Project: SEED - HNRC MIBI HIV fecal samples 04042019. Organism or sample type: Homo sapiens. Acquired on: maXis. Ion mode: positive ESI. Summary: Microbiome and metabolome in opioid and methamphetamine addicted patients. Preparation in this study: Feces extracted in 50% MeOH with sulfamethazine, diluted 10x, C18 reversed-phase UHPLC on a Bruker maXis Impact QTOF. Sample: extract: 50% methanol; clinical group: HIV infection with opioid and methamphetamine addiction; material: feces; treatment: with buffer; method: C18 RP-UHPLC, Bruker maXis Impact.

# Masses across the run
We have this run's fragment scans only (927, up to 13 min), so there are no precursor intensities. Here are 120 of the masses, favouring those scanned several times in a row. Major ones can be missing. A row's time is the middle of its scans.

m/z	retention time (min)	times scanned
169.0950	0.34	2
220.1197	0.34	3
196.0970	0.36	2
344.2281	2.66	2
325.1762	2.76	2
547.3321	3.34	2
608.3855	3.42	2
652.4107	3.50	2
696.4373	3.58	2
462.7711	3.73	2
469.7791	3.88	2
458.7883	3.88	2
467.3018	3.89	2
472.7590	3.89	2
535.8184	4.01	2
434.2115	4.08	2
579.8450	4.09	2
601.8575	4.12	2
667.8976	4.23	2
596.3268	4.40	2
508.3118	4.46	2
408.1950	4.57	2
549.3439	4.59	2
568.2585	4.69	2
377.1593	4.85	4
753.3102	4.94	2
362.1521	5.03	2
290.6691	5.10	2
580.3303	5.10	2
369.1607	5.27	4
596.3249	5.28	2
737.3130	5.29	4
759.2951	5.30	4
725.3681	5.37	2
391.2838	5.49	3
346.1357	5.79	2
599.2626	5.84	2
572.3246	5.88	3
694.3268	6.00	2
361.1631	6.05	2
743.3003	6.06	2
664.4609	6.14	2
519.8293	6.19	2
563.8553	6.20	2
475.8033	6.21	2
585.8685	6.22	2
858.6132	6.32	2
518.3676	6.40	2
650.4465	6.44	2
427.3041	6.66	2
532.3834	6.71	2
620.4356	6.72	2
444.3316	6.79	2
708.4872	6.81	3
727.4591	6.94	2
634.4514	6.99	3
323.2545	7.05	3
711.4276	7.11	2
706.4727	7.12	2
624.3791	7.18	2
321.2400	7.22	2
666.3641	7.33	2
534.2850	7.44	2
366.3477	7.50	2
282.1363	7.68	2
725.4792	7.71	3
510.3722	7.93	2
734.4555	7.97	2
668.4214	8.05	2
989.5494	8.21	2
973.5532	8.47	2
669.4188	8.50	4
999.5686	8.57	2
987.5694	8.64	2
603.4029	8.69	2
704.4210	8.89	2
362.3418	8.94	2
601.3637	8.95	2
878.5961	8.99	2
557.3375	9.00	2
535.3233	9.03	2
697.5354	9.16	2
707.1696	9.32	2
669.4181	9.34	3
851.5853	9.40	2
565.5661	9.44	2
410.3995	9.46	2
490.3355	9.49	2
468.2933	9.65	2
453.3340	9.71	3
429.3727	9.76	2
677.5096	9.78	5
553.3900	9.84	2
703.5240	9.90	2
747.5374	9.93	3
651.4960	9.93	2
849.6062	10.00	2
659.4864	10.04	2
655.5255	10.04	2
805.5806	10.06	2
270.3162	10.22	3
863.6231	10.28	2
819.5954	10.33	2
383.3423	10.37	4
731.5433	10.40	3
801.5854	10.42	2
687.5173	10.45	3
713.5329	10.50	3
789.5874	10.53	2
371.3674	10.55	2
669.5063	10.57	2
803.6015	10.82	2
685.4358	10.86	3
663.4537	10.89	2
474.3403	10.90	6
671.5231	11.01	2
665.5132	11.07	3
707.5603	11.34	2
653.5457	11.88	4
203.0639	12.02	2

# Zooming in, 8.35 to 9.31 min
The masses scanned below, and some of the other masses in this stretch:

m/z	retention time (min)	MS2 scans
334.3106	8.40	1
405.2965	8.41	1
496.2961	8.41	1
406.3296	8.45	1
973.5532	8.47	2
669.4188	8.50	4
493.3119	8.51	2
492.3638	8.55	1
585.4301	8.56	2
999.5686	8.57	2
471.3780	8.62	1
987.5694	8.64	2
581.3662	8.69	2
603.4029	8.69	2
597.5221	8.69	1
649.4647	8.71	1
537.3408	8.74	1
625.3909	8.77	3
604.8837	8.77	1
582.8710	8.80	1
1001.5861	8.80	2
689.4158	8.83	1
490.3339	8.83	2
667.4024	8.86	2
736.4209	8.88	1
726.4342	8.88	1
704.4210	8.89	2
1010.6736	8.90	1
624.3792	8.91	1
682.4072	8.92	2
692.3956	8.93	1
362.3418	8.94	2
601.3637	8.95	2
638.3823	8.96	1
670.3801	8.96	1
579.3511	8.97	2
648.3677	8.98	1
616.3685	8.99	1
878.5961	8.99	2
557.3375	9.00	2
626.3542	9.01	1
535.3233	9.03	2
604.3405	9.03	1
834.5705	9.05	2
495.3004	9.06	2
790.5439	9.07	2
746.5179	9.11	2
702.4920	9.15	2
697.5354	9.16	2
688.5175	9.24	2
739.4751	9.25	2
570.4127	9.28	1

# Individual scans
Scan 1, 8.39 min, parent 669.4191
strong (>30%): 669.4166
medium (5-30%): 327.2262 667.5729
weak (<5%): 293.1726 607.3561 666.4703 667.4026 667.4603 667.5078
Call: Composition C34H62NaO11+; not identified further. This ion alone may not settle the call.

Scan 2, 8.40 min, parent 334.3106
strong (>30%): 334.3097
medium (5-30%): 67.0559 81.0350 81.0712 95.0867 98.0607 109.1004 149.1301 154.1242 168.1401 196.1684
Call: Best ion formula, uncertain: C22H40NO+.

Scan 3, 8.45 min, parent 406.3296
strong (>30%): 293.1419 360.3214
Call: Best ion formula, uncertain: C25H44NO3+. A better scan would help confirm this.

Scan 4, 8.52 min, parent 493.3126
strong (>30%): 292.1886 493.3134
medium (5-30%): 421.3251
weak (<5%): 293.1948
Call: C26H46NaO7+; most likely C26H46O7 as [M+Na]+. No structure assigned. This ion alone may not settle the call.

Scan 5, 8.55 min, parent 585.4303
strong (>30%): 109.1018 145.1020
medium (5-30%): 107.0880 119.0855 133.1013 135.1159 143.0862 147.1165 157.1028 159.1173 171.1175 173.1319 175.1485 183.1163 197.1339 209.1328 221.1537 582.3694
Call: C40H57O3+; most likely C40H56O3 as [M+H]+. No structure assigned. Class: Prenol lipids.
Fragment ions: 109.1018 C8H13+; 119.0855 C9H11+; 133.1013 C10H13+; 143.0862 C11H11+; 145.1020 C11H13+; 147.1165 C11H15+; 159.1173 C12H15+; 171.1175 C13H15+; 175.1485 C13H19+; 197.1339 C15H17+; 209.1328 C16H17+; 221.1537 C14H21O2+
Ranked candidates for C40H56O3 [M+H]+: Antheraxanthin, CC(C=CC=C(C)C=CC1=C(C)CC(O)CC1(C)C)=CC=CC=C(C)C=CC=C(C)C=CC12OC1(C)CC(O)CC2(C)C (0.07); capsanthin, CC(C=CC=C(C)C=CC(=O)C1(C)CC(O)CC1(C)C)=CC=CC=C(C)C=CC=C(C)C=CC1=C(C)CC(O)CC1(C)C (0.07); other (0.86)

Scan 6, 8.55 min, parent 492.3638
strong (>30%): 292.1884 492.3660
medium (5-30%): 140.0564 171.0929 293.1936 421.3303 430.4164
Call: C27H51NNaO5+; most likely C27H51NO5 as [M+Na]+. No structure assigned. Class: Carboxylic acids and derivatives.
Fragment ions: 140.0564 C3H10NO5+; 292.1884 C15H27NNaO3+; 492.3660 C27H51NNaO5+ (precursor)

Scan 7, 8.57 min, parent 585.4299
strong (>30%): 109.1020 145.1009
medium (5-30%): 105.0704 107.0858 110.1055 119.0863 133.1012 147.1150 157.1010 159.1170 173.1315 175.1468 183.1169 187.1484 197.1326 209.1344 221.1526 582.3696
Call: Tentative: Antheraxanthin (C40H56O3, [M+H]+), CC(C=CC=C(C)C=CC1=C(C)CC(O)CC1(C)C)=CC=CC=C(C)C=CC=C(C)C=CC12OC1(C)CC(O)CC2(C)C, or a close isomer. Compound class: Prenol lipids.
Fragment ions: 105.0704 C8H9+; 107.0858 C8H11+; 109.1020 C8H13+; 119.0863 C9H11+; 133.1012 C10H13+; 145.1009 C11H13+; 157.1010 C12H13+; 159.1170 C12H15+; 183.1169 C14H15+; 187.1484 C14H19+; 197.1326 C15H17+

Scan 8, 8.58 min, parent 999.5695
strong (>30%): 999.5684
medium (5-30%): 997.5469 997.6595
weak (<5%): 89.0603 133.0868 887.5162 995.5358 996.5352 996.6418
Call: Low-mass fragments fit 133.0868 C6H13O3+, 89.0603 C4H9O2+. Often a marker: 133.0868 (polyethylene glycol unit), 89.0603 (polyethylene glycol unit); isomers are possible.

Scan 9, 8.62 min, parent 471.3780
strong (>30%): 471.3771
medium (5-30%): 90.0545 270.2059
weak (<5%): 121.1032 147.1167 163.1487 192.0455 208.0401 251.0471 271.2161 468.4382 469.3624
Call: Low-mass fragments fit 163.1487 C12H19+, 147.1167 C11H15+, 90.0545 C3H8NO2+. Ranked ion formulas (unconfirmed): C26H51N2O5+, score 0.33.

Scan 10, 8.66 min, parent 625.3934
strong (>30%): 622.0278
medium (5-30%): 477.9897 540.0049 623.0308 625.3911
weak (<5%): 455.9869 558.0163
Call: Best ion formula, uncertain: C32H58NaO10+. This ion alone may not settle the call. Some main peaks are unassigned, so the spectrum may be mixed.

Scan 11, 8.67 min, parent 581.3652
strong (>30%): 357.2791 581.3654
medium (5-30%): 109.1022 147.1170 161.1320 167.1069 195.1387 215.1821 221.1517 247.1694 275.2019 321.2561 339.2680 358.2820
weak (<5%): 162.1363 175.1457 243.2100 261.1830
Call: Low-mass fragments fit 147.1170 C11H15+, 109.1022 C8H13+.

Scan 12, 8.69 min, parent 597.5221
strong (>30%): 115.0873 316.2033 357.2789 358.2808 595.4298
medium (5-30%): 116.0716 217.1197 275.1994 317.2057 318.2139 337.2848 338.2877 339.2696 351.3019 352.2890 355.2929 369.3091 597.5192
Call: Low-mass fragments fit 116.0716 C5H10NO2+, 115.0873 C5H11N2O+.

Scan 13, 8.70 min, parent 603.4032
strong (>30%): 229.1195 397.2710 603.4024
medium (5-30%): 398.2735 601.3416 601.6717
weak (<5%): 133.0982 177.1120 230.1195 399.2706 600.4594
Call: Best ion formula, uncertain: C37H56NaO5+.
Fragment ions: 229.1195 C13H18NaO2+; 397.2710 C24H38NaO3+; 603.4024 C37H56NaO5+ (precursor)

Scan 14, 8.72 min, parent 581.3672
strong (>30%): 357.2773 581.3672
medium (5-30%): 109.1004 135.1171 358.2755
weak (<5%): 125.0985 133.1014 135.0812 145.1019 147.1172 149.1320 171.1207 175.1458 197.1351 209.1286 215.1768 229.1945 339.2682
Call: Low-mass fragments fit 147.1172 C11H15+, 145.1019 C11H13+, 135.1171 C10H15+, 135.0812 C9H11O+, 133.1014 C10H13+.

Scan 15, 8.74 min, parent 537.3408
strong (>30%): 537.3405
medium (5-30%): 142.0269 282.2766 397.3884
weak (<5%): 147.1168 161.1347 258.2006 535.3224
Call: Best ion formula, uncertain: C28H50NaO8+. This ion alone may not settle the call.

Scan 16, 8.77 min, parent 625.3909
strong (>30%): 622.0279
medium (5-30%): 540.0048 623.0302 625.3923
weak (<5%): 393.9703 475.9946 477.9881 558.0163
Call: Composition C32H58NaO10+; not identified further. This ion alone may not settle the call. Some main peaks are unassigned, so the spectrum may be mixed.

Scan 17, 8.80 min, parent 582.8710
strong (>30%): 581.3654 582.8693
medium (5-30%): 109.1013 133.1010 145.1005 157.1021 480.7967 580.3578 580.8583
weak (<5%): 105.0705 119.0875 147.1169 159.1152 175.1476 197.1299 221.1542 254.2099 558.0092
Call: Low-mass fragments fit 157.1021 C12H13+, 133.1010 C10H13+, 109.1013 C8H13+.

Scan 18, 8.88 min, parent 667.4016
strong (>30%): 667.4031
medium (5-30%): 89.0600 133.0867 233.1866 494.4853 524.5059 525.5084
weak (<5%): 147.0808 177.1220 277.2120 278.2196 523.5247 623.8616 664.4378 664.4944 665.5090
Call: Best ion formula, uncertain: C34H60NaO11+. This ion alone may not settle the call.

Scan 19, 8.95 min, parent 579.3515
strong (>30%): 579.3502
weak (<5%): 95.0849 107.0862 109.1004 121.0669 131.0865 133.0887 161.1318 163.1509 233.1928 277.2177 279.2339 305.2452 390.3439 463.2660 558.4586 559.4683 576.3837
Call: Low-mass fragments fit 131.0865 C10H11+, 107.0862 C8H11+.

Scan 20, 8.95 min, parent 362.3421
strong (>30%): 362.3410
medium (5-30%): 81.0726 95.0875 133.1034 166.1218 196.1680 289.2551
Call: Best ion formula, uncertain: C24H44NO+.

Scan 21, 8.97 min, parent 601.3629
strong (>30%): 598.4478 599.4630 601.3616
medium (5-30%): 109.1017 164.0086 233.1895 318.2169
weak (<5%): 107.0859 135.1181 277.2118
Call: Low-mass fragments fit 109.1017 C8H13+, 107.0859 C8H11+.

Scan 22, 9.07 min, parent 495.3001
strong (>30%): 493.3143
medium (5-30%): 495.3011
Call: Best ion formula, uncertain: C33H39N2O2+. Some main peaks are unassigned, so the spectrum may be mixed.

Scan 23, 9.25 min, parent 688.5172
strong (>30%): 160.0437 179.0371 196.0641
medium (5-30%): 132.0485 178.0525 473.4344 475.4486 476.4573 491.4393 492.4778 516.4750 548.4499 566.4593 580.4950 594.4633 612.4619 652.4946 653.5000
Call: Unknown.

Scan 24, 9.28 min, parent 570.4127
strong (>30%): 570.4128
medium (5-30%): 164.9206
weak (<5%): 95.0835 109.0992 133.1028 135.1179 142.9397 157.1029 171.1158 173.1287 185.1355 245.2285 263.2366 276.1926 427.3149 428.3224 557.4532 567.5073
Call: Low-mass fragments fit 135.1179 C10H15+.

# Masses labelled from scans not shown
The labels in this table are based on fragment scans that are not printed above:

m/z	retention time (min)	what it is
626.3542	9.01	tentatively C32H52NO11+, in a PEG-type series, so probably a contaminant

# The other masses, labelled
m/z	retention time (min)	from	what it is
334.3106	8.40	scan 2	tentatively C22H40NO+
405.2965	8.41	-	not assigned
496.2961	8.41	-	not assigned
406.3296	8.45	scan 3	tentatively C25H44NO3+
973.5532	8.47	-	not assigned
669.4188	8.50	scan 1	probably C34H62NaO11+
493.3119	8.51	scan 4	probably C26H46O7 [M+Na]+
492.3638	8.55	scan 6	probably C27H51NO5 [M+Na]+
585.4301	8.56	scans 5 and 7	tentatively Antheraxanthin or an isomer, C40H56O3 [M+H]+
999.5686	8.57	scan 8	not assigned
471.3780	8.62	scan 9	not assigned
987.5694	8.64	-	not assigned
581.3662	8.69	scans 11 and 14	not assigned
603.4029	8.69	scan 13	tentatively C37H56NaO5+
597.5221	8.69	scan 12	not assigned
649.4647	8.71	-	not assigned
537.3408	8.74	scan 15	tentatively C28H50NaO8+
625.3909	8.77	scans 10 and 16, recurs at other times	tentatively C32H58NaO10+ (the spectrum may be mixed) (perhaps background, or a peak's tail)
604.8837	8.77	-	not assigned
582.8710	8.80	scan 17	not assigned
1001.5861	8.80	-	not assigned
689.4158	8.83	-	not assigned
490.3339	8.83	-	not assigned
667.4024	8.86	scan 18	tentatively C34H60NaO11+
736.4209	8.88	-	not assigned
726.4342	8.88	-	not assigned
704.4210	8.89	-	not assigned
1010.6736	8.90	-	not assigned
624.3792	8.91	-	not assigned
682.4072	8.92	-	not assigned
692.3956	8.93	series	probably a PEG-type polymer or detergent, one of a series 44.026 Da apart in neutral mass
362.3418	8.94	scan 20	tentatively C24H44NO+
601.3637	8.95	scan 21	not assigned
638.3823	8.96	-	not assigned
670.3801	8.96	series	probably a PEG-type polymer or detergent, one of a series 44.026 Da apart in neutral mass
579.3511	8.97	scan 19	not assigned
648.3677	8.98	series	probably a PEG-type polymer or detergent, one of a series 44.026 Da apart in neutral mass
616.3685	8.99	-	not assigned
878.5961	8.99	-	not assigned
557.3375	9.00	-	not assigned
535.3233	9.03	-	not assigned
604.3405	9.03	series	probably a PEG-type polymer or detergent, one of a series 44.026 Da apart in neutral mass
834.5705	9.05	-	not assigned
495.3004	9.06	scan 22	tentatively C33H39N2O2+ (the spectrum may be mixed)
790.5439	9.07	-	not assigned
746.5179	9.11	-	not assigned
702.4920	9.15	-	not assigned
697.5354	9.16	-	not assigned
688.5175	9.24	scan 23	not assigned
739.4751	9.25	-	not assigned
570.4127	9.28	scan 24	not assigned